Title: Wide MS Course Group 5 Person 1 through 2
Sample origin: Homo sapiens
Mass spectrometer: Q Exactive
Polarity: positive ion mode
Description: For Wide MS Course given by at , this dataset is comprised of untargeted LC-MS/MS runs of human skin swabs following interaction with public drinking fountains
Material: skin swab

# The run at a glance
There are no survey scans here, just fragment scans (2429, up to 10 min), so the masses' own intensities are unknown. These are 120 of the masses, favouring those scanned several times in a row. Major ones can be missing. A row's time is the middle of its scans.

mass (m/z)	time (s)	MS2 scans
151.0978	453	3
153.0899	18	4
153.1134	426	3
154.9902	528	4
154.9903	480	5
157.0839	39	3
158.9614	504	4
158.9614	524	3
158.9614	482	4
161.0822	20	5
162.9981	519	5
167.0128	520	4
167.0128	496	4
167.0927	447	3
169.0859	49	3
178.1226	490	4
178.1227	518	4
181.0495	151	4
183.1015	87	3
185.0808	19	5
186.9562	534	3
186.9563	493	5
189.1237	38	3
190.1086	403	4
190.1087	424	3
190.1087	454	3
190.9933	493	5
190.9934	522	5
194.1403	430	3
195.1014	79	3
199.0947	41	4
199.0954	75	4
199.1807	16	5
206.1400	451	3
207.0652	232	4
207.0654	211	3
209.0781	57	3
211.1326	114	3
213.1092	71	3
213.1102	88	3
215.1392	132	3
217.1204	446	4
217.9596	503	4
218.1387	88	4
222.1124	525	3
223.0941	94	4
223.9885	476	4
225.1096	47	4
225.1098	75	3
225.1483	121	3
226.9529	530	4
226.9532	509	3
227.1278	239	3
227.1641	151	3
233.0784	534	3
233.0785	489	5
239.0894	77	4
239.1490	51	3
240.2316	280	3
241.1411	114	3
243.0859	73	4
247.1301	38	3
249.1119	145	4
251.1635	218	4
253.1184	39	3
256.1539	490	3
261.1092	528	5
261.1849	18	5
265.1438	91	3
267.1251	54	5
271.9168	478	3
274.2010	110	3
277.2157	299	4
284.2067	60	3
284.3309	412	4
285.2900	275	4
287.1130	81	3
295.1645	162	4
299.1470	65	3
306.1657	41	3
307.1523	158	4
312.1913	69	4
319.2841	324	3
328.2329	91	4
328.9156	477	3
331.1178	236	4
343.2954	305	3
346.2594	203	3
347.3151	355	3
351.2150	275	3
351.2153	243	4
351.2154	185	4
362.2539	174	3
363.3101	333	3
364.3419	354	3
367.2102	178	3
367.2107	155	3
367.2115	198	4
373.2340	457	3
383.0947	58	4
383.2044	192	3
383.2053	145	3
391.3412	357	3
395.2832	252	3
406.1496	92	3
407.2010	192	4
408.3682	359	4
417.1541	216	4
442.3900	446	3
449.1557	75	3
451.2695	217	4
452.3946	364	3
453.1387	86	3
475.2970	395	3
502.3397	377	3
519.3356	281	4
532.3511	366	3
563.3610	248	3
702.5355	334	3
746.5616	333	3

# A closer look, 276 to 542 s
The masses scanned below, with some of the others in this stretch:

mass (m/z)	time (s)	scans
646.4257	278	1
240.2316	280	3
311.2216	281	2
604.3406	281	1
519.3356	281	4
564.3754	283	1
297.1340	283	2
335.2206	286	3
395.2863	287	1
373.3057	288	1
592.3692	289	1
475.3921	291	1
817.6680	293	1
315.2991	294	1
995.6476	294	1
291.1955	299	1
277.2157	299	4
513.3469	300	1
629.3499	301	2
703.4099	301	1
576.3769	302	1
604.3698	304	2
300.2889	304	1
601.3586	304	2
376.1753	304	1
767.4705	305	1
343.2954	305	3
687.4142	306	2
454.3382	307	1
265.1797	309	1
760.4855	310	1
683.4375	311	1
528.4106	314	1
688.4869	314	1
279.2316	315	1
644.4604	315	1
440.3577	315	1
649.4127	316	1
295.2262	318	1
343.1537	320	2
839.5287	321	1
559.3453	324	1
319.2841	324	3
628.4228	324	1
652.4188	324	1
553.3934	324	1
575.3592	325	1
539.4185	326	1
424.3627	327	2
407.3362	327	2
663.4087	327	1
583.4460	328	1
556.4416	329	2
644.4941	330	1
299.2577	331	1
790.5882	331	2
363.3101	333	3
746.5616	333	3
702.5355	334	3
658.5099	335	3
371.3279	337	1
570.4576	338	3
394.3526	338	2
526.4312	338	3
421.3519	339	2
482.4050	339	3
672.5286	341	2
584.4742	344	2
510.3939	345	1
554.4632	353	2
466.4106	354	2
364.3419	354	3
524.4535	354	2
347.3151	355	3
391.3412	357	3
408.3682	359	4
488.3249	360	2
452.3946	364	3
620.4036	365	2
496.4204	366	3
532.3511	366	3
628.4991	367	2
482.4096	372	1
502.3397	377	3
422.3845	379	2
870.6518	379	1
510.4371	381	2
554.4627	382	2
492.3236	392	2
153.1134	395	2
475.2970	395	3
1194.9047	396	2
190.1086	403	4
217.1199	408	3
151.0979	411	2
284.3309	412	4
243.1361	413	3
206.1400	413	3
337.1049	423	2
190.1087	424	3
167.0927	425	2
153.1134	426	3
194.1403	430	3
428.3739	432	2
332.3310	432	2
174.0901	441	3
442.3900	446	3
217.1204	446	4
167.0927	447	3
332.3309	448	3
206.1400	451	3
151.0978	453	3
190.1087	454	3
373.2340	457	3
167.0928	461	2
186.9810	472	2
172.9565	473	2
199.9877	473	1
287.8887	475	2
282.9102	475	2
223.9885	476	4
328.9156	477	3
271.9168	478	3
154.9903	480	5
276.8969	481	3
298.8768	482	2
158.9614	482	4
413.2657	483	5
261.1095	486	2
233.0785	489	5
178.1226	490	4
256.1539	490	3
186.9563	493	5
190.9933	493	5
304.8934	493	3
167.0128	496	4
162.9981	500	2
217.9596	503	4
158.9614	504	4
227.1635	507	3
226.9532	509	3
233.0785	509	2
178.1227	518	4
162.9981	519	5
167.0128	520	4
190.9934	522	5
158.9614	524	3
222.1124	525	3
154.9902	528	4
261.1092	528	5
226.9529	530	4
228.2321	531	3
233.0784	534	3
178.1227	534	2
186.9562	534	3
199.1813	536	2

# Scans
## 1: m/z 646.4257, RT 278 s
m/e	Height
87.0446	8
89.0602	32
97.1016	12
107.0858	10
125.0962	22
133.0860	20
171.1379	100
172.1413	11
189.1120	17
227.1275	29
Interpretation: Low-mass fragments fit 171.1379 C10H19O2+, 133.0860 C6H13O3+, 107.0858 C8H11+, 97.1016 C7H13+, 89.0602 C4H9O2+, 87.0446 C4H7O2+. Often a marker: 133.0860 (polyethylene glycol unit), 89.0602 (polyethylene glycol unit); isomers are possible.

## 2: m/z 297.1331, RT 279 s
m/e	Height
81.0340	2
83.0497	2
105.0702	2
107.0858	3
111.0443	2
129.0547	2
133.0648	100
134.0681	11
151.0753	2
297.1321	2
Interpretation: C15H21O6+; most likely C15H20O6 as [M+H]+. No structure assigned. Confidence 0.92.
Annotated peaks: m/z 133.0648 C9H9O+ (loss of C6H12O5) | m/z 297.1321 precursor

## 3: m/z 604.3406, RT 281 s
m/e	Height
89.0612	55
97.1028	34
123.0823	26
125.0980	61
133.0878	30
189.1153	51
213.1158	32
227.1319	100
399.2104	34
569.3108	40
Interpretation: No confident match or formula.

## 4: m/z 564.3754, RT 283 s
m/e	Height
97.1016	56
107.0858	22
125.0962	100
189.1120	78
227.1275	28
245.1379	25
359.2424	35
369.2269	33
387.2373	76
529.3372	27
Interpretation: C28H54NO10+; most likely C28H50O10 as [M+NH4]+. No structure assigned. Confidence 0.96.
Annotated peaks: m/z 97.1016 C7H13+ | m/z 107.0858 C8H11+ | m/z 189.1120 C9H17O4+ | m/z 227.1275 C12H19O4+ | m/z 245.1379 C12H21O5+ | m/z 359.2424 C19H35O6+ | m/z 387.2373 C20H35O7+ (loss of C8H19NO3) | m/z 529.3372 C28H49O9+ (loss of H2O + NH3)

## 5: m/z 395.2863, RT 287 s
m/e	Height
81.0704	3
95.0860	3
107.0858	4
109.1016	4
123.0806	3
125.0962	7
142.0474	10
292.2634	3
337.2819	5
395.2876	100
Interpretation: Low-mass fragments fit 109.1016 C8H13+, 107.0858 C8H11+, 95.0860 C7H11+, 81.0704 C6H9+.

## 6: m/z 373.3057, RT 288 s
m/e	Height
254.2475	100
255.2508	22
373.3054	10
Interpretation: Likely CCCCCCCCCCCCCC(=O)NCCN(CCO)CC(=O)O or a close isomer (C20H40N2O4, [M+H]+). Confidence 0.81. Likely class: Carboxylic acids and derivatives.
Annotated peaks: m/z 254.2475 C16H32NO+ (loss of C4H9NO3) | m/z 373.3054 precursor

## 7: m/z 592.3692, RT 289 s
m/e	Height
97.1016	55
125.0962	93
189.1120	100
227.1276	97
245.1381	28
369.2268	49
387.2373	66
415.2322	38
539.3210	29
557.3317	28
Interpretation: C29H54NO11+; most likely C29H50O11 as [M+NH4]+. No structure assigned. Confidence 1.00.
Annotated peaks: m/z 97.1016 C7H13+ | m/z 189.1120 C9H17O4+ | m/z 227.1276 C12H19O4+ | m/z 245.1381 C12H21O5+ | m/z 369.2268 C20H33O6+ | m/z 387.2373 C20H35O7+ | m/z 415.2322 C21H35O8+ (loss of C8H19NO3) | m/z 539.3210 C29H47O9+ (loss of 2 H2O + NH3) | m/z 557.3317 C29H49O10+ (loss of H2O + NH3)

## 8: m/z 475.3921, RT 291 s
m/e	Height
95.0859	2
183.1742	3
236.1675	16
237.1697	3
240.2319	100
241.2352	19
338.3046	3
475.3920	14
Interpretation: Tentative formulas, best first: C26H55N2O3S+, score 0.08.

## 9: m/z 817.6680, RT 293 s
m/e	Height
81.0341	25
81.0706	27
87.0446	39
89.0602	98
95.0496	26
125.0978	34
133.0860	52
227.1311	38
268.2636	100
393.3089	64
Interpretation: Low-mass fragments fit 133.0860 C6H13O3+, 95.0496 C6H7O+, 89.0602 C4H9O2+, 87.0446 C4H7O2+, 81.0706 C6H9+, 81.0341 C5H5O+. Often a marker: 133.0860 (polyethylene glycol unit), 89.0602 (polyethylene glycol unit); isomers are possible.

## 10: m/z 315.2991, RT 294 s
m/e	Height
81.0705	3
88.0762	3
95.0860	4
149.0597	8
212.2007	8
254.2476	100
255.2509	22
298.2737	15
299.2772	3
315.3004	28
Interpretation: C18H39N2O2+; most likely C18H38N2O2 as [M+H]+. No structure assigned. Confidence 0.98.
Annotated peaks: m/z 212.2007 C13H26NO+ (loss of C5H13NO) | m/z 254.2476 C16H32NO+ (loss of C2H7NO) | m/z 298.2737 C18H36NO2+ (loss of NH3) | m/z 315.3004 precursor

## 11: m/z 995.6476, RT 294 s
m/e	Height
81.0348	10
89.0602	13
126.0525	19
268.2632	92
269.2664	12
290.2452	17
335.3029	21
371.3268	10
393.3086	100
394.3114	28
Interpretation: Low-mass fragments fit 89.0602 C4H9O2+.

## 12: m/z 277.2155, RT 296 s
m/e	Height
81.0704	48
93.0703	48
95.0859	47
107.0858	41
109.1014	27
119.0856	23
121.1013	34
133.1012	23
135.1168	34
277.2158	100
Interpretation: Ion formula C18H29O2+; adduct and structure open. Confidence 1.00.
Annotated peaks: m/z 81.0704 C6H9+ (loss of C12H20O2) | m/z 93.0703 C7H9+ (loss of C11H20O2) | m/z 95.0859 C7H11+ (loss of C11H18O2) | m/z 107.0858 C8H11+ (loss of C10H18O2) | m/z 109.1014 C8H13+ (loss of C10H16O2) | m/z 119.0856 C9H11+ (loss of C9H18O2) | m/z 121.1013 C9H13+ (loss of C9H16O2) | m/z 133.1012 C10H13+ (loss of C8H16O2) | m/z 135.1168 C10H15+ (loss of C8H14O2) | m/z 277.2158 precursor

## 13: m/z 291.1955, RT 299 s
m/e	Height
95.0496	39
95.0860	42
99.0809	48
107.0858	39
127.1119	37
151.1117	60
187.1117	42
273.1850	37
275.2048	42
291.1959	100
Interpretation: Ion formula C18H27O3+; adduct and structure open. Confidence 1.00.
Annotated peaks: m/z 95.0496 C6H7O+ (loss of C12H20O2) | m/z 95.0860 C7H11+ (loss of C11H16O3) | m/z 99.0809 C6H11O+ (loss of C12H16O2) | m/z 107.0858 C8H11+ (loss of C10H16O3) | m/z 127.1119 C8H15O+ (loss of C10H12O2) | m/z 151.1117 C10H15O+ (loss of C8H12O2) | m/z 187.1117 C13H15O+ (loss of C5H12O2) | m/z 273.1850 C18H25O2+ (loss of H2O) | m/z 291.1959 precursor

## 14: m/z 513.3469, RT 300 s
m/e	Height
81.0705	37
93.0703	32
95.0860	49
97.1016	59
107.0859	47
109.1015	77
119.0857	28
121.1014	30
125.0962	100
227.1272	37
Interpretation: Low-mass fragments fit 121.1014 C9H13+, 119.0857 C9H11+, 109.1015 C8H13+, 107.0859 C8H11+, 97.1016 C7H13+, 95.0860 C7H11+, 93.0703 C7H9+, 81.0705 C6H9+.

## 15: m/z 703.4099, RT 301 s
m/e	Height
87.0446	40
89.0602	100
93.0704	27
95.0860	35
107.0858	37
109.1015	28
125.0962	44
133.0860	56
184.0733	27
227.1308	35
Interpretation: Low-mass fragments fit 133.0860 C6H13O3+, 109.1015 C8H13+, 107.0858 C8H11+, 95.0860 C7H11+, 93.0704 C7H9+, 89.0602 C4H9O2+, 87.0446 C4H7O2+. Often a marker: 133.0860 (polyethylene glycol unit), 89.0602 (polyethylene glycol unit); isomers are possible.

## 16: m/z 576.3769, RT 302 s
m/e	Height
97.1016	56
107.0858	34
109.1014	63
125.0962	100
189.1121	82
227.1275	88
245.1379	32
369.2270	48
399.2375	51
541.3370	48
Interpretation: Ion formula C29H54NO10+; adduct and structure open. Confidence 0.96.
Annotated peaks: m/z 97.1016 C7H13+ | m/z 107.0858 C8H11+ | m/z 109.1014 C8H13+ | m/z 189.1121 C9H17O4+ | m/z 227.1275 C12H19O4+ | m/z 245.1379 C12H21O5+ | m/z 369.2270 C20H33O6+ | m/z 399.2375 C21H35O7+ (loss of C8H19NO3) | m/z 541.3370 C29H49O9+ (loss of H2O + NH3)

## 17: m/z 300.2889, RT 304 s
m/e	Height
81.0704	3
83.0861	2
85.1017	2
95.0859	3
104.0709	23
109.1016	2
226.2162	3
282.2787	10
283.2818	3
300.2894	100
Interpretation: Ion formula C18H38NO2+; adduct and structure open. Confidence 1.00.
Annotated peaks: m/z 81.0704 C6H9+ | m/z 83.0861 C6H11+ | m/z 85.1017 C6H13+ | m/z 95.0859 C7H11+ | m/z 104.0709 C4H10NO2+ (loss of C14H28) | m/z 109.1016 C8H13+ | m/z 226.2162 C14H28NO+ (loss of C4H10O) | m/z 282.2787 C18H36NO+ (loss of H2O) | m/z 300.2894 precursor

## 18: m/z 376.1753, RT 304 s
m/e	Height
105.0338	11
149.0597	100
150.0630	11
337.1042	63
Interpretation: [M+NH4]+ of C20H22O6: Triethylene glycol dibenzoate, O=C(OCCOCCOCCOC(=O)c1ccccc1)c1ccccc1. Confidence 0.90. Likely class: Benzene and substituted derivatives.
Annotated peaks: m/z 105.0338 C7H5O+ benzoyl | m/z 149.0597 C9H9O2+ (piece *CCOC(=O)c1ccccc1)
Structure candidates for C20H22O6 [M+NH4]+, most likely first: Triethylene glycol dibenzoate, O=C(OCCOCCOCCOC(=O)c1ccccc1)c1ccccc1, p=0.90 | none of these, p=0.10

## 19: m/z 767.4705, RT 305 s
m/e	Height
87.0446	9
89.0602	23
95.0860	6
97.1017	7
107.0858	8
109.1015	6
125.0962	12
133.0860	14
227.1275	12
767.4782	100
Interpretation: Low-mass fragments fit 133.0860 C6H13O3+, 109.1015 C8H13+, 107.0858 C8H11+, 97.1017 C7H13+, 95.0860 C7H11+, 89.0602 C4H9O2+, 87.0446 C4H7O2+. Often a marker: 133.0860 (polyethylene glycol unit), 89.0602 (polyethylene glycol unit); isomers are possible.

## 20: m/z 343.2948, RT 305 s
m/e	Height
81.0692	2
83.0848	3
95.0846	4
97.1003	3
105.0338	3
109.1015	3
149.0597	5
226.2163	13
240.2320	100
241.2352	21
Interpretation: Ion formula C19H39N2O3+; adduct and structure open. Confidence 1.00. Likely class: Carboxylic acids and derivatives.
Annotated peaks: m/z 95.0846 C7H11+ | m/z 149.0597 C9H9O2+ | m/z 226.2163 C14H28NO+ (loss of C5H11NO2) | m/z 240.2320 C15H30NO+ (loss of C4H9NO2)

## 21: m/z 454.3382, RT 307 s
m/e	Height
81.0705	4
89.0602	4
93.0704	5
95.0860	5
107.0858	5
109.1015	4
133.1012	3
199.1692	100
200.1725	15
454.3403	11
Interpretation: Tentatively CCCCCCCCCC(=O)OCCOCCOCCOCCOCCOCCO (C22H44O8, [M+NH4]+). Confidence 0.52. Likely class: Fatty Acyls.
Annotated peaks: m/z 81.0705 C6H9+ | m/z 89.0602 C4H9O2+ | m/z 93.0704 C7H9+ | m/z 95.0860 C7H11+ | m/z 107.0858 C8H11+ | m/z 109.1015 C8H13+ | m/z 199.1692 C12H23O2+ | m/z 454.3403 precursor
Structure candidates for C22H44O8 [M+NH4]+, most likely first: CCCCCCCCCC(=O)OCCOCCOCCOCCOCCOCCO, p=0.52 | none of these, p=0.48

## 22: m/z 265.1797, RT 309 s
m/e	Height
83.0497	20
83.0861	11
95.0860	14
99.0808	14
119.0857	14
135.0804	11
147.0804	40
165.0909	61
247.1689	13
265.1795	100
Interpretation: Ion formula C16H25O3+; adduct and structure open. Confidence 1.00.
Annotated peaks: m/z 83.0497 C5H7O+ (loss of C11H18O2) | m/z 83.0861 C6H11+ (loss of C10H14O3) | m/z 95.0860 C7H11+ (loss of C9H14O3) | m/z 99.0808 C6H11O+ (loss of C10H14O2) | m/z 119.0857 C9H11+ (loss of C7H14O3) | m/z 135.0804 C9H11O+ (loss of C7H14O2) | m/z 147.0804 C10H11O+ (loss of C6H14O2) | m/z 165.0909 C10H13O2+ (loss of C6H12O) | m/z 247.1689 C16H23O2+ (loss of H2O) | m/z 265.1795 precursor

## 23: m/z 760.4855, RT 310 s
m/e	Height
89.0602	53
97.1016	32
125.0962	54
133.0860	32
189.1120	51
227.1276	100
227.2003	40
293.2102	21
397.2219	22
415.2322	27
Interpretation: C39H70NO13+; most likely C39H66O13 as [M+NH4]+. No structure assigned. Confidence 0.95.
Annotated peaks: m/z 89.0602 C4H9O2+ | m/z 97.1016 C7H13+ | m/z 133.0860 C6H13O3+ | m/z 189.1120 C9H17O4+ | m/z 227.1276 C12H19O4+ | m/z 227.2003 C14H27O2+ | m/z 293.2102 C18H29O3+ | m/z 397.2219 C21H33O7+ | m/z 415.2322 C21H35O8+

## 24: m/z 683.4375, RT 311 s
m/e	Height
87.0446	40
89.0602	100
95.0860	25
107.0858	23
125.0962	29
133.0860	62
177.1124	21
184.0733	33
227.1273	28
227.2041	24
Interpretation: Low-mass fragments fit 133.0860 C6H13O3+, 107.0858 C8H11+, 95.0860 C7H11+, 89.0602 C4H9O2+, 87.0446 C4H7O2+. Often a marker: 133.0860 (polyethylene glycol unit), 89.0602 (polyethylene glycol unit); isomers are possible.

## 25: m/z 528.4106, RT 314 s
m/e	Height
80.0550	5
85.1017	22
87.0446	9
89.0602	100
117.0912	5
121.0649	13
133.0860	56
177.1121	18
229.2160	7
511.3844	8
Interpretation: C26H58NO9+; most likely C26H54O9 as [M+NH4]+. No structure assigned. Confidence 0.98. Likely class: Organooxygen compounds.
Annotated peaks: m/z 85.1017 C6H13+ | m/z 87.0446 C4H7O2+ | m/z 89.0602 C4H9O2+ | m/z 117.0912 C6H13O2+ | m/z 121.0649 C8H9O+ | m/z 133.0860 C6H13O3+ | m/z 177.1121 C8H17O4+ | m/z 229.2160 C14H29O2+ | m/z 511.3844 C26H55O9+ (loss of NH3)
Structure candidates for C26H54O9 [M+NH4]+, most likely first: CCCCCCCCCCOCCOCCOCCOCCOCCOCCOCCOCCO, p=0.46 | CC(C)CCCCCCCOCCOCCOCCOCCOCCOCCOCCOCCO, p=0.05 | none of these, p=0.49

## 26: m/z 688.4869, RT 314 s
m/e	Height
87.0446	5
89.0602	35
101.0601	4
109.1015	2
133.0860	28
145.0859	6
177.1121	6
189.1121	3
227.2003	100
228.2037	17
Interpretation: C33H70NO13+; most likely C33H66O13 as [M+NH4]+. No structure assigned. Confidence 0.98.
Annotated peaks: m/z 87.0446 C4H7O2+ | m/z 89.0602 C4H9O2+ | m/z 101.0601 C5H9O2+ | m/z 133.0860 C6H13O3+ | m/z 145.0859 C7H13O3+ | m/z 177.1121 C8H17O4+ | m/z 227.2003 C14H27O2+
Structure candidates for C33H66O13 [M+NH4]+, most likely first: CCCCCCCCCCCC(=O)OCCOCCOCCOCCOCCOCC(O)COCCOCCOCCOCCO (in silico), p=0.09 | CCCCCCCCCCCC(=O)OCCOCCOCCOCCOCCOCCOCCOCCOCCOCC(O)CO (in silico), p=0.05 | none of these, p=0.86

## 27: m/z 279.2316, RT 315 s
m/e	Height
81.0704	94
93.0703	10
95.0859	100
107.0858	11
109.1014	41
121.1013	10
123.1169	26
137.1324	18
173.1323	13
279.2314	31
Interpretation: Lipid FA 18:3 (C18H30O2, [M+H]+), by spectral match. Double-bond position and branching are not determined. Class: fatty acid.
Annotated peaks: m/z 81.0704 C6H9+ (loss of C12H22O2) | m/z 93.0703 C7H9+ (loss of C11H22O2) | m/z 95.0859 C7H11+ (loss of C11H20O2) | m/z 107.0858 C8H11+ (loss of C10H20O2) | m/z 109.1014 C8H13+ (loss of C10H18O2) | m/z 121.1013 C9H13+ (loss of C9H18O2) | m/z 123.1169 C9H15+ (loss of C9H16O2) | m/z 137.1324 C10H17+ (loss of C8H14O2) | m/z 279.2314 precursor

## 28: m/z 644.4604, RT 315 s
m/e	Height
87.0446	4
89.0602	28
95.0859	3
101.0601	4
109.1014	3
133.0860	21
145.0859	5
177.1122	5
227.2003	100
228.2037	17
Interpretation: C31H66NO12+; most likely C31H62O12 as [M+NH4]+. No structure assigned. Confidence 0.98.
Annotated peaks: m/z 87.0446 C4H7O2+ | m/z 89.0602 C4H9O2+ | m/z 101.0601 C5H9O2+ | m/z 133.0860 C6H13O3+ | m/z 145.0859 C7H13O3+ | m/z 177.1122 C8H17O4+ | m/z 227.2003 C14H27O2+
Structure candidates for C31H62O12 [M+NH4]+, most likely first: CCCCCCCCCCCC(=O)OCCOCCOCCOCCOCCOCCOCCOCCOCC(O)CO, p=0.21 | CCCCCCCCCCCC(=O)OCCOCCOCCOCCOCC(O)COCCOCCOCCOCCO (in silico), p=0.06 | CCCCCCCCCCCC(=O)OCCOCC(O)COCCOCCOCCOCCOCCOCCOCCO (in silico), p=0.05 | none of these, p=0.68

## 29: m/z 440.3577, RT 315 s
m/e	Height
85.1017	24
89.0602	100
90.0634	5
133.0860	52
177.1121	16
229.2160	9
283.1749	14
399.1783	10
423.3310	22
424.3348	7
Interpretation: C22H50NO7+; most likely C22H46O7 as [M+NH4]+. No structure assigned. Confidence 0.99. Likely class: Organooxygen compounds.
Annotated peaks: m/z 85.1017 C6H13+ | m/z 89.0602 C4H9O2+ | m/z 133.0860 C6H13O3+ | m/z 177.1121 C8H17O4+ | m/z 229.2160 C14H29O2+ | m/z 283.1749 C12H27O7+ (loss of C10H23N) | m/z 423.3310 C22H47O7+ (loss of NH3)
Structure candidates for C22H46O7 [M+NH4]+, most likely first: CCCCCCCCCCOCCOCCOCCOCCOCCOCCO, p=0.45 | CC(C)CCCCCCCOCCOCCOCCOCCOCCOCCO, p=0.06 | none of these, p=0.49

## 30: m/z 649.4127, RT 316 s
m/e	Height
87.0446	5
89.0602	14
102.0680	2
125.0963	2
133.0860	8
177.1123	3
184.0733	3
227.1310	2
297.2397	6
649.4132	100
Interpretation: C31H62NaO12+; most likely C31H62O12 as [M+Na]+. No structure assigned. This ion alone may not settle the call. Confidence 0.93.
Annotated peaks: m/z 87.0446 C4H7O2+ | m/z 89.0602 C4H9O2+ | m/z 133.0860 C6H13O3+ | m/z 177.1123 C8H17O4+ | m/z 297.2397 C16H34NaO3+ | m/z 649.4132 precursor

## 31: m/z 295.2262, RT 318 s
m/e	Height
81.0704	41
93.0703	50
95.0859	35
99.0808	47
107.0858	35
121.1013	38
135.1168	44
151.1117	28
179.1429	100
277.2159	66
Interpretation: FA 18:3;O, C18H30O3, [M+H]+ (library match). Belongs to fatty acid.
Annotated peaks: m/z 81.0704 C6H9+ | m/z 93.0703 C7H9+ | m/z 95.0859 C7H11+ | m/z 99.0808 C6H11O+ (loss of C12H20O2) | m/z 107.0858 C8H11+ (loss of C10H20O3) | m/z 121.1013 C9H13+ (loss of C9H18O3) | m/z 135.1168 C10H15+ (loss of C8H16O3) | m/z 151.1117 C10H15O+ (loss of C8H16O2) | m/z 179.1429 C12H19O+ (loss of C6H12O2) | m/z 277.2159 C18H29O2+ (loss of H2O)

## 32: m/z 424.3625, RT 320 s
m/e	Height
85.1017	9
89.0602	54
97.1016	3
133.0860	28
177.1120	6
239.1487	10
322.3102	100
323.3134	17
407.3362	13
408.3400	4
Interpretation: Ion formula C22H50NO6+; adduct and structure open. Confidence 1.00. Likely class: Organooxygen compounds.
Annotated peaks: m/z 85.1017 C6H13+ | m/z 239.1487 C10H23O6+ (loss of C12H27N) | m/z 322.3102 C21H40NO+ | m/z 407.3362 C22H47O6+ (loss of NH3)

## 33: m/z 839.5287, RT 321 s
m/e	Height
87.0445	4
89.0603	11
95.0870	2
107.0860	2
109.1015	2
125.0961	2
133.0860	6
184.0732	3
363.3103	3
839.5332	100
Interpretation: Low-mass fragments fit 133.0860 C6H13O3+, 109.1015 C8H13+, 107.0860 C8H11+, 89.0603 C4H9O2+, 87.0445 C4H7O2+. Often a marker: 133.0860 (polyethylene glycol unit), 89.0603 (polyethylene glycol unit); isomers are possible.

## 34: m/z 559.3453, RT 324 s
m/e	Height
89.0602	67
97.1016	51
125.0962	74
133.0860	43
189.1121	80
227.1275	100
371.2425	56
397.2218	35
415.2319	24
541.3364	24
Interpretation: Tentative composition C29H51O10+.
Annotated peaks: m/z 89.0602 C4H9O2+ | m/z 97.1016 C7H13+ | m/z 133.0860 C6H13O3+ | m/z 189.1121 C9H17O4+ | m/z 227.1275 C12H19O4+ | m/z 371.2425 C20H35O6+ (loss of C9H16O4) | m/z 397.2218 C21H33O7+ (loss of C8H18O3) | m/z 415.2319 C21H35O8+ (loss of C8H16O2) | m/z 541.3364 C29H49O9+ (loss of H2O)

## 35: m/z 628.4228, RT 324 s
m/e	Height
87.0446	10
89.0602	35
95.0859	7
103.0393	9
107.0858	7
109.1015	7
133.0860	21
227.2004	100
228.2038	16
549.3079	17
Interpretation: Low-mass fragments fit 133.0860 C6H13O3+, 109.1015 C8H13+, 107.0858 C8H11+, 103.0393 C4H7O3+, 95.0859 C7H11+, 89.0602 C4H9O2+, 87.0446 C4H7O2+. Often a marker: 133.0860 (polyethylene glycol unit), 89.0602 (polyethylene glycol unit); isomers are possible.

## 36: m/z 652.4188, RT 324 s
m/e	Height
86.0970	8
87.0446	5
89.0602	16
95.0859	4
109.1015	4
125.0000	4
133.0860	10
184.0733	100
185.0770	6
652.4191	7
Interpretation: Tentative composition C32H63NO10P+. Confidence 0.89. Likely class: Glycerophospholipids.
Annotated peaks: m/z 86.0970 C5H12N+ | m/z 87.0446 C4H7O2+ | m/z 89.0602 C4H9O2+ | m/z 95.0859 C7H11+ | m/z 109.1015 C8H13+ | m/z 125.0000 C2H6O4P+ | m/z 133.0860 C6H13O3+ | m/z 184.0733 C5H15NO4P+ | m/z 652.4191 precursor

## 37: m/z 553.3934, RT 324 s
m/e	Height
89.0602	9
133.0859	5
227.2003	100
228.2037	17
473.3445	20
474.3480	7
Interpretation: C28H57O10+; most likely C28H56O10 as [M+H]+. No structure assigned. Confidence 0.97.
Annotated peaks: m/z 89.0602 C4H9O2+ | m/z 133.0859 C6H13O3+ | m/z 227.2003 C14H27O2+
Structure candidates for C28H56O10 [M+H]+, most likely first: CCCCCCCCCCCC(=O)OCCOCCOCCOCCOCCOCCOCCOCCO, p=0.46 | none of these, p=0.54

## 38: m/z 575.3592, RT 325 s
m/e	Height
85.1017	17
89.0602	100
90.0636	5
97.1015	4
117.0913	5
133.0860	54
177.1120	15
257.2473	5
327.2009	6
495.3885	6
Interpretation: Low-mass fragments fit 133.0860 C6H13O3+, 89.0602 C4H9O2+, 85.1017 C6H13+. Often a marker: 133.0860 (polyethylene glycol unit), 89.0602 (polyethylene glycol unit); isomers are possible. Tentative formulas, best first: C33H51O8+, score 0.19.

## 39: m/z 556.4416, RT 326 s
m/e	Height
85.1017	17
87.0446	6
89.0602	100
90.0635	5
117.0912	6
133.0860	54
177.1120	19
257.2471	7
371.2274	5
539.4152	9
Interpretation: Ion formula C28H62NO9+; adduct and structure open. Confidence 1.00. Likely class: Organooxygen compounds.
Annotated peaks: m/z 85.1017 C6H13+ | m/z 87.0446 C4H7O2+ | m/z 89.0602 C4H9O2+ | m/z 117.0912 C6H13O2+ | m/z 133.0860 C6H13O3+ | m/z 177.1120 C8H17O4+ | m/z 257.2471 C16H33O2+ | m/z 371.2274 C16H35O9+ (loss of C12H27N) | m/z 539.4152 C28H59O9+ (loss of NH3)

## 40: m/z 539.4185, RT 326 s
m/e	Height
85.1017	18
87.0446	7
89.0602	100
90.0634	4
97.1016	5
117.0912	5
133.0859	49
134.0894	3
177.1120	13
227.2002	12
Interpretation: Low-mass fragments fit 133.0859 C6H13O3+, 117.0912 C6H13O2+, 89.0602 C4H9O2+, 87.0446 C4H7O2+, 85.1017 C6H13+. Often a marker: 133.0859 (polyethylene glycol unit), 89.0602 (polyethylene glycol unit); isomers are possible. Tentative formulas, best first: C27H60N2O6P+, score 0.09.

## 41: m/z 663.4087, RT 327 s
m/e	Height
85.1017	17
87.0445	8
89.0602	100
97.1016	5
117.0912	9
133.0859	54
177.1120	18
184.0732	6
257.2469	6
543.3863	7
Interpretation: Tentative formulas, best first: C30H64O13P+, score 0.64. If right, neutral C30H63O13P, [M+H]+. If C30H64O13P+: peaks explained: 257.2469 C16H33O2+, 177.1120 C8H17O4+, 133.0859 C6H13O3+, 117.0912 C6H13O2+, 97.1016 C7H13+, 89.0602 C4H9O2+, 87.0445 C4H7O2+, 85.1017 C6H13+.

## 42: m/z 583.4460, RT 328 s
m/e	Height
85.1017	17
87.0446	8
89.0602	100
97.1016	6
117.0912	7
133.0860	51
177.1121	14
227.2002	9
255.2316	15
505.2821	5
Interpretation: Low-mass fragments fit 133.0860 C6H13O3+, 117.0912 C6H13O2+, 97.1016 C7H13+, 89.0602 C4H9O2+, 87.0446 C4H7O2+, 85.1017 C6H13+. Often a marker: 133.0860 (polyethylene glycol unit), 89.0602 (polyethylene glycol unit); isomers are possible.

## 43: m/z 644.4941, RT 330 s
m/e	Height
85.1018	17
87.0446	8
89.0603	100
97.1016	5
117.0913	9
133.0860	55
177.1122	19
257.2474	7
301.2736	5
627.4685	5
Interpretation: Ion formula C32H70NO11+; adduct and structure open. Confidence 0.99. Likely class: Organooxygen compounds.
Annotated peaks: m/z 85.1018 C6H13+ | m/z 87.0446 C4H7O2+ | m/z 89.0603 C4H9O2+ | m/z 97.1016 C7H13+ | m/z 117.0913 C6H13O2+ | m/z 133.0860 C6H13O3+ | m/z 177.1122 C8H17O4+ | m/z 257.2474 C16H33O2+ | m/z 301.2736 C18H37O3+ | m/z 627.4685 C32H67O11+ (loss of NH3)

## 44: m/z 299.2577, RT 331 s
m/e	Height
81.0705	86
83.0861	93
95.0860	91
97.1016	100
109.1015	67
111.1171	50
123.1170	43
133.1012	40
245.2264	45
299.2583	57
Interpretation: Ion formula C18H35O3+; adduct and structure open. Confidence 1.00.
Annotated peaks: m/z 81.0705 C6H9+ | m/z 83.0861 C6H11+ | m/z 95.0860 C7H11+ | m/z 97.1016 C7H13+ | m/z 109.1015 C8H13+ (loss of C10H22O3) | m/z 111.1171 C8H15+ (loss of C10H20O3) | m/z 123.1170 C9H15+ (loss of C9H20O3) | m/z 133.1012 C10H13+ | m/z 245.2264 C18H29+ (loss of 3 H2O) | m/z 299.2583 precursor

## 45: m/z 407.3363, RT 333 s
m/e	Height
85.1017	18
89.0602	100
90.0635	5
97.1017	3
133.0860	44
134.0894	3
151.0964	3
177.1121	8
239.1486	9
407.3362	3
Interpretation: C22H46O6, [M+H]+: Laureth-5 or an isomer (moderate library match). CCCCCCCCCCCCOCCOCCOCCOCCOCCO Chain isomers are possible. (Organic oxygen compounds > Organooxygen compounds).
Annotated peaks: m/z 85.1017 C6H13+ | m/z 97.1017 C7H13+ | m/z 151.0964 C6H15O4+ | m/z 239.1486 C10H23O6+ (loss of C12H24) | m/z 407.3362 precursor

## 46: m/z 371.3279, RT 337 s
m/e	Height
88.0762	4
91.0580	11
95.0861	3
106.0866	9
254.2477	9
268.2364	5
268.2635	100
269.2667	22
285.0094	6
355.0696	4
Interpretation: Ion formula C21H43N2O3+; adduct and structure open. Confidence 0.99.
Annotated peaks: m/z 88.0762 C4H10NO+ | m/z 106.0866 C4H12NO2+ | m/z 254.2477 C16H32NO+ (loss of C5H11NO2) | m/z 268.2635 C17H34NO+ (loss of C4H9NO2)

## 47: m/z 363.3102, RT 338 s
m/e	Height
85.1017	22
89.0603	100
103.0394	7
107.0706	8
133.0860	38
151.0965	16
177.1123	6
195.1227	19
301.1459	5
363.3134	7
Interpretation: Tentatively 3,6,9,12-Tetraoxatetracosan-1-ol, CCCCCCCCCCCCOCCOCCOCCOCCO or a related isomer (C20H42O5, [M+H]+). Confidence 0.57. Likely class: Organooxygen compounds.
Annotated peaks: m/z 85.1017 C6H13+ | m/z 103.0394 C4H7O3+ | m/z 107.0706 C4H11O3+ | m/z 151.0965 C6H15O4+ | m/z 195.1227 C8H19O5+ (loss of C12H24) | m/z 363.3134 precursor
Structure candidates for C20H42O5 [M+H]+, most likely first: 3,6,9,12-Tetraoxatetracosan-1-ol, CCCCCCCCCCCCOCCOCCOCCOCCO, p=0.30 | 2-[2-[2-[2-(3-methylundecoxy)ethoxy]ethoxy]ethoxy]ethanol, CCCCCCCCC(C)CCOCCOCCOCCOCCO, p=0.03 | none of these, p=0.67

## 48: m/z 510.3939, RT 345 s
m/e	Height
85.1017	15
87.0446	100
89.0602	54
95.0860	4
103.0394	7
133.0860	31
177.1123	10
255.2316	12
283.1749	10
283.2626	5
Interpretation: Low-mass fragments fit 133.0860 C6H13O3+, 103.0394 C4H7O3+, 89.0602 C4H9O2+, 87.0446 C4H7O2+, 85.1017 C6H13+. Often a marker: 133.0860 (polyethylene glycol unit), 89.0602 (polyethylene glycol unit); isomers are possible.

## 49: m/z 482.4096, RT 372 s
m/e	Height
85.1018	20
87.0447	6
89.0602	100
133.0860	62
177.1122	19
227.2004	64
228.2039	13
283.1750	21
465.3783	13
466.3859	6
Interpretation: Low-mass fragments fit 133.0860 C6H13O3+, 89.0602 C4H9O2+, 87.0447 C4H7O2+, 85.1018 C6H13+. Often a marker: 133.0860 (polyethylene glycol unit), 89.0602 (polyethylene glycol unit); isomers are possible.

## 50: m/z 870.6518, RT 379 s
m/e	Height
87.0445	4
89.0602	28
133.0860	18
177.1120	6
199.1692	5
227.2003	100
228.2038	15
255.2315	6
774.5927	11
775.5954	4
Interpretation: Low-mass fragments fit 133.0860 C6H13O3+, 89.0602 C4H9O2+. Often a marker: 133.0860 (polyethylene glycol unit), 89.0602 (polyethylene glycol unit); isomers are possible.

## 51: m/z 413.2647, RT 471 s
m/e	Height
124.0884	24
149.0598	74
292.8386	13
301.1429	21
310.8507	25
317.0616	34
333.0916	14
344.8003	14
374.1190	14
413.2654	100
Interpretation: Tentative composition C24H38NaO4+. A better scan would help confirm this.

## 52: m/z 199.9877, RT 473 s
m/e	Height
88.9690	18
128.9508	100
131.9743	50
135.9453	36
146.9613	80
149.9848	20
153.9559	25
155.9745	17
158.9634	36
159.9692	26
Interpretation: Likely inorganic or metal-containing ion. Confidence 0.80.

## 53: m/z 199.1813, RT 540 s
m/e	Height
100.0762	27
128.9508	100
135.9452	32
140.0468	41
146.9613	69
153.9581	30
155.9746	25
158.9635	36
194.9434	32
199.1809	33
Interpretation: Tentative composition C11H23N2O+. This spectrum alone may not be enough to confirm it. Much of the strong signal is not assigned to this ion.

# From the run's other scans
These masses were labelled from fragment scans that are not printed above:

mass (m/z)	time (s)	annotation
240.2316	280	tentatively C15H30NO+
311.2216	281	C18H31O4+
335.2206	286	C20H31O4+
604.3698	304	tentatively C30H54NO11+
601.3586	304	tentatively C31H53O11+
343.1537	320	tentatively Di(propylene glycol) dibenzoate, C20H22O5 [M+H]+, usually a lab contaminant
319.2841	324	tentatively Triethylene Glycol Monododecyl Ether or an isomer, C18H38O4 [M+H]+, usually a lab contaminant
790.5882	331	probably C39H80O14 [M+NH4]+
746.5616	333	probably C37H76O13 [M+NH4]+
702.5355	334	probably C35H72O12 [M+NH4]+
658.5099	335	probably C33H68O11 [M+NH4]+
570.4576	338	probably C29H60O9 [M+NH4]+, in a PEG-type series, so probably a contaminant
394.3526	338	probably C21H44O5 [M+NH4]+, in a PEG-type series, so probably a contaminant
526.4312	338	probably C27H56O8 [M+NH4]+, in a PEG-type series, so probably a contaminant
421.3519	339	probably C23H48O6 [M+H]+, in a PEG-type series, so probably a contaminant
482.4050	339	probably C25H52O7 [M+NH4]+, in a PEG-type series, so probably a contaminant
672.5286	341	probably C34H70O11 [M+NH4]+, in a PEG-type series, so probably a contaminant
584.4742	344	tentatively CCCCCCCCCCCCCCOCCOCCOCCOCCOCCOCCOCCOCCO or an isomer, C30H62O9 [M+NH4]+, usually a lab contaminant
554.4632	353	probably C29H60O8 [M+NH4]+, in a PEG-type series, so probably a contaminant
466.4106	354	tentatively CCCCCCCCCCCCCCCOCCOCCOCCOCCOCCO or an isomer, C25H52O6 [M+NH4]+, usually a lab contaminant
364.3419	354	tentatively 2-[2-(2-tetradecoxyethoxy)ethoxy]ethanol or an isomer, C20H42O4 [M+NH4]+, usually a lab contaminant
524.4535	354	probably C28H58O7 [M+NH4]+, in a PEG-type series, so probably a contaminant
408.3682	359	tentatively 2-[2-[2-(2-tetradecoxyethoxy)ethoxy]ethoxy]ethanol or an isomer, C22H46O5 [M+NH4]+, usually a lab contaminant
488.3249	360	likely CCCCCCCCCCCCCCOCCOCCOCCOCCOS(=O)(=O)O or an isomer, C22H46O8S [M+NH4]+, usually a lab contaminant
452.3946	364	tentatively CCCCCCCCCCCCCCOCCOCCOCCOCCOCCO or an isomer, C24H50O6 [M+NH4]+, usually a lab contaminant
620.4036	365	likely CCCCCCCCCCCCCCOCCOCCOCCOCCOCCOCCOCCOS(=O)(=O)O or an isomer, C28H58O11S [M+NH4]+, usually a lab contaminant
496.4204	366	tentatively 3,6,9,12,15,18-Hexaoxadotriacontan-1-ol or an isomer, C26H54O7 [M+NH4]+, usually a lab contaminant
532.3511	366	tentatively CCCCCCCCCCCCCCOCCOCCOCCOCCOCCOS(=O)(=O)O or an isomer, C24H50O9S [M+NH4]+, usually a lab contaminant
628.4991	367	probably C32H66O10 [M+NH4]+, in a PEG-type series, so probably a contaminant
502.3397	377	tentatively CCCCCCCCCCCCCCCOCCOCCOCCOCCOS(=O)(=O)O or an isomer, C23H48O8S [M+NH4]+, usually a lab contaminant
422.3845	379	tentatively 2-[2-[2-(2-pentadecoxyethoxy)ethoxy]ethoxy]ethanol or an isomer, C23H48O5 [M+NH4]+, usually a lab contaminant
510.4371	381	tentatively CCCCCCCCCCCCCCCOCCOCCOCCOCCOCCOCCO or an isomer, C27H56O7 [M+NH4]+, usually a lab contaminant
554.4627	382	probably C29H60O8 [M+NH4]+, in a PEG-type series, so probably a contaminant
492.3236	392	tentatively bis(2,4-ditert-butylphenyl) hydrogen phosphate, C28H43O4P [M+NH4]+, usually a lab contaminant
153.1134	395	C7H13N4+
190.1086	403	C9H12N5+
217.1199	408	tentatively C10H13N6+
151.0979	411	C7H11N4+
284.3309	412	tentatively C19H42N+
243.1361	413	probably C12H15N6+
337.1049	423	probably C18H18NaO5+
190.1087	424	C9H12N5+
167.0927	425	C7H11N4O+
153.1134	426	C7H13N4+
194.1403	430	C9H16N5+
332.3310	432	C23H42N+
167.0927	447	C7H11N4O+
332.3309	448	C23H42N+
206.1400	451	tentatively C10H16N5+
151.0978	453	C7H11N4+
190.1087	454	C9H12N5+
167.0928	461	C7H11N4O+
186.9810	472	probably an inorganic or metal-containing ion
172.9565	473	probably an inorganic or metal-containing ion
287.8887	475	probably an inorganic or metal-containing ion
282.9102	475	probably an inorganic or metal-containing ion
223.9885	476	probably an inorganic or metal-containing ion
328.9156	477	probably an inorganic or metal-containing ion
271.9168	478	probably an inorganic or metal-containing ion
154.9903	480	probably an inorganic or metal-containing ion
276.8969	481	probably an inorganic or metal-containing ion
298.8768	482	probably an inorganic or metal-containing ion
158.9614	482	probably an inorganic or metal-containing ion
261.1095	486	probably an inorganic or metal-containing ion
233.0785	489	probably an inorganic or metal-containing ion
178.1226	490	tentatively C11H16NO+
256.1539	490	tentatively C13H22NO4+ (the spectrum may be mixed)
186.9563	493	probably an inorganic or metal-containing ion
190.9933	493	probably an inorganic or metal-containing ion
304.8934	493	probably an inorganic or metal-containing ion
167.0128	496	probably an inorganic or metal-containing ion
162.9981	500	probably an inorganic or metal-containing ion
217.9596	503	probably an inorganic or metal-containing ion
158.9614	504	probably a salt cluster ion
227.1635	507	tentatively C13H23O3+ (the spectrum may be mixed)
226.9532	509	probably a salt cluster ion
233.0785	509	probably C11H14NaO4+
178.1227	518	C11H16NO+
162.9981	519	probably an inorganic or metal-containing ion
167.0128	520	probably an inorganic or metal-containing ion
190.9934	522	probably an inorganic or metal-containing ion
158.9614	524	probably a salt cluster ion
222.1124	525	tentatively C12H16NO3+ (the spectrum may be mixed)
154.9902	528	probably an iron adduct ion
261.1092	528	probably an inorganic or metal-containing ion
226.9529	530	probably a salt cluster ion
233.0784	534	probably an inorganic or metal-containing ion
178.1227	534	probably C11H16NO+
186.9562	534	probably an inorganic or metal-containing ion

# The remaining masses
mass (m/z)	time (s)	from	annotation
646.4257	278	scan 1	unknown
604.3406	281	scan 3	unknown
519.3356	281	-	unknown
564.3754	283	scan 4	probably C28H50O10 [M+NH4]+
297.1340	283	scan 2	probably C15H20O6 [M+H]+
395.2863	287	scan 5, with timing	probably [M+Na]+ of the molecule that gives 373.3057 (likely CCCCCCCCCCCCCC(=O)NCCN(CCO)CC(=O)O or an isomer), usually a lab contaminant
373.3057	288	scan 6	likely CCCCCCCCCCCCCC(=O)NCCN(CCO)CC(=O)O or an isomer, C20H40N2O4 [M+H]+, usually a lab contaminant
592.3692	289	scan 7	probably C29H50O11 [M+NH4]+
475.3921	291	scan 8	unknown
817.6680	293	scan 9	unknown
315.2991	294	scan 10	probably C18H38N2O2 [M+H]+
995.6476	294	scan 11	unknown
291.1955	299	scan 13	C18H27O3+
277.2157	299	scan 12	C18H29O2+
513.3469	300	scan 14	unknown
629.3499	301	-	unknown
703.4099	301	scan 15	unknown
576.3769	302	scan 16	C29H54NO10+
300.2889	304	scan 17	C18H38NO2+
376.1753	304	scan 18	Triethylene glycol dibenzoate, C20H22O6 [M+NH4]+, usually a lab contaminant
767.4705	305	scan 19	unknown
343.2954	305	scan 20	C19H39N2O3+
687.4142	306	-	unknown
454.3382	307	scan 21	tentatively CCCCCCCCCC(=O)OCCOCCOCCOCCOCCOCCO, C22H44O8 [M+NH4]+, usually a lab contaminant
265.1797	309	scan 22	C16H25O3+
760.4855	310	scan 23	probably C39H66O13 [M+NH4]+
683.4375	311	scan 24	unknown
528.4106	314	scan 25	probably C26H54O9 [M+NH4]+
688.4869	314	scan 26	probably C33H66O13 [M+NH4]+
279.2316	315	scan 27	putatively FA 18:3, C18H30O2 [M+H]+
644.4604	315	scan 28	probably C31H62O12 [M+NH4]+
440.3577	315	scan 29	probably C22H46O7 [M+NH4]+
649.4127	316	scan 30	probably C31H62O12 [M+Na]+
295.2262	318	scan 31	putatively FA 18:3;O, C18H30O3 [M+H]+
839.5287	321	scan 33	unknown
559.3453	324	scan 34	tentatively C29H51O10+
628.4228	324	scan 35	unknown
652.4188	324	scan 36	tentatively C32H63NO10P+
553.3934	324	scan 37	probably C28H56O10 [M+H]+
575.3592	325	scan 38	unknown
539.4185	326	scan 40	unknown
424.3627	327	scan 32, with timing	probably [M+NH4]+ of the molecule that gives 407.3362 (tentatively Laureth-5 or an isomer), usually a lab contaminant
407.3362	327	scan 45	tentatively Laureth-5 or an isomer, C22H46O6 [M+H]+, usually a lab contaminant
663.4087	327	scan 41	unknown
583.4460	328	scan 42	unknown
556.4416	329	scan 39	C28H62NO9+, in a PEG-type series, so probably a contaminant
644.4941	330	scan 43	C32H70NO11+, in a PEG-type series, so probably a contaminant
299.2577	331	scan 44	C18H35O3+
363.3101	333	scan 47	tentatively 3,6,9,12-Tetraoxatetracosan-1-ol or an isomer, C20H42O5 [M+H]+, usually a lab contaminant
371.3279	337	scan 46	C21H43N2O3+
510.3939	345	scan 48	unknown
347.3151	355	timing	probably [M+H]+ of the molecule that gives 364.3419 (tentatively 2-[2-(2-tetradecoxyethoxy)ethoxy]ethanol or an isomer), usually a lab contaminant
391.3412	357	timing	probably [M+H]+ of the molecule that gives 408.3682 (C22H46O5), usually a lab contaminant
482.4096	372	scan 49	unknown
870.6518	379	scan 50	unknown
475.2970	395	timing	probably [M+H]+ of the molecule that gives 492.3236 (C28H43O4P), usually a lab contaminant
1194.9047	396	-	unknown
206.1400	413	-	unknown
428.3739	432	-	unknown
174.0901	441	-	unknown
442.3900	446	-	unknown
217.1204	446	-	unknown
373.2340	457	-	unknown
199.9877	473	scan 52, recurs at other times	probably an inorganic or metal-containing ion (perhaps background, or a peak's tail)
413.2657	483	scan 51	tentatively C24H38NaO4+
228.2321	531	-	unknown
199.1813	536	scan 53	tentatively C11H23N2O+ (the spectrum may be mixed)

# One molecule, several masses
- At 288 s, 2 masses probably come from one molecule, likely CCCCCCCCCCCCCC(=O)NCCN(CCO)CC(=O)O or an isomer (C20H40N2O4), usually a lab contaminant: 373.3057 [M+H]+ and 395.2863 [M+Na]+.
- At 327 s, 2 masses probably come from one molecule, tentatively Laureth-5 or an isomer (C22H46O6), usually a lab contaminant: 407.3362 [M+H]+ and 424.3627 [M+NH4]+.
- At 354 s, 2 masses probably come from one molecule, tentatively 2-[2-(2-tetradecoxyethoxy)ethoxy]ethanol or an isomer (C20H42O4), usually a lab contaminant: 364.3419 [M+NH4]+ and 347.3151 [M+H]+.
- At 359 s, 2 masses probably come from one molecule, tentatively 2-[2-[2-(2-tetradecoxyethoxy)ethoxy]ethoxy]ethanol or an isomer (C22H46O5), usually a lab contaminant: 408.3682 [M+NH4]+ and 391.3412 [M+H]+.
- At 392 s, 2 masses probably come from one molecule, tentatively bis(2,4-ditert-butylphenyl) hydrogen phosphate (C28H43O4P), usually a lab contaminant: 492.3236 [M+NH4]+ and 475.2970 [M+H]+.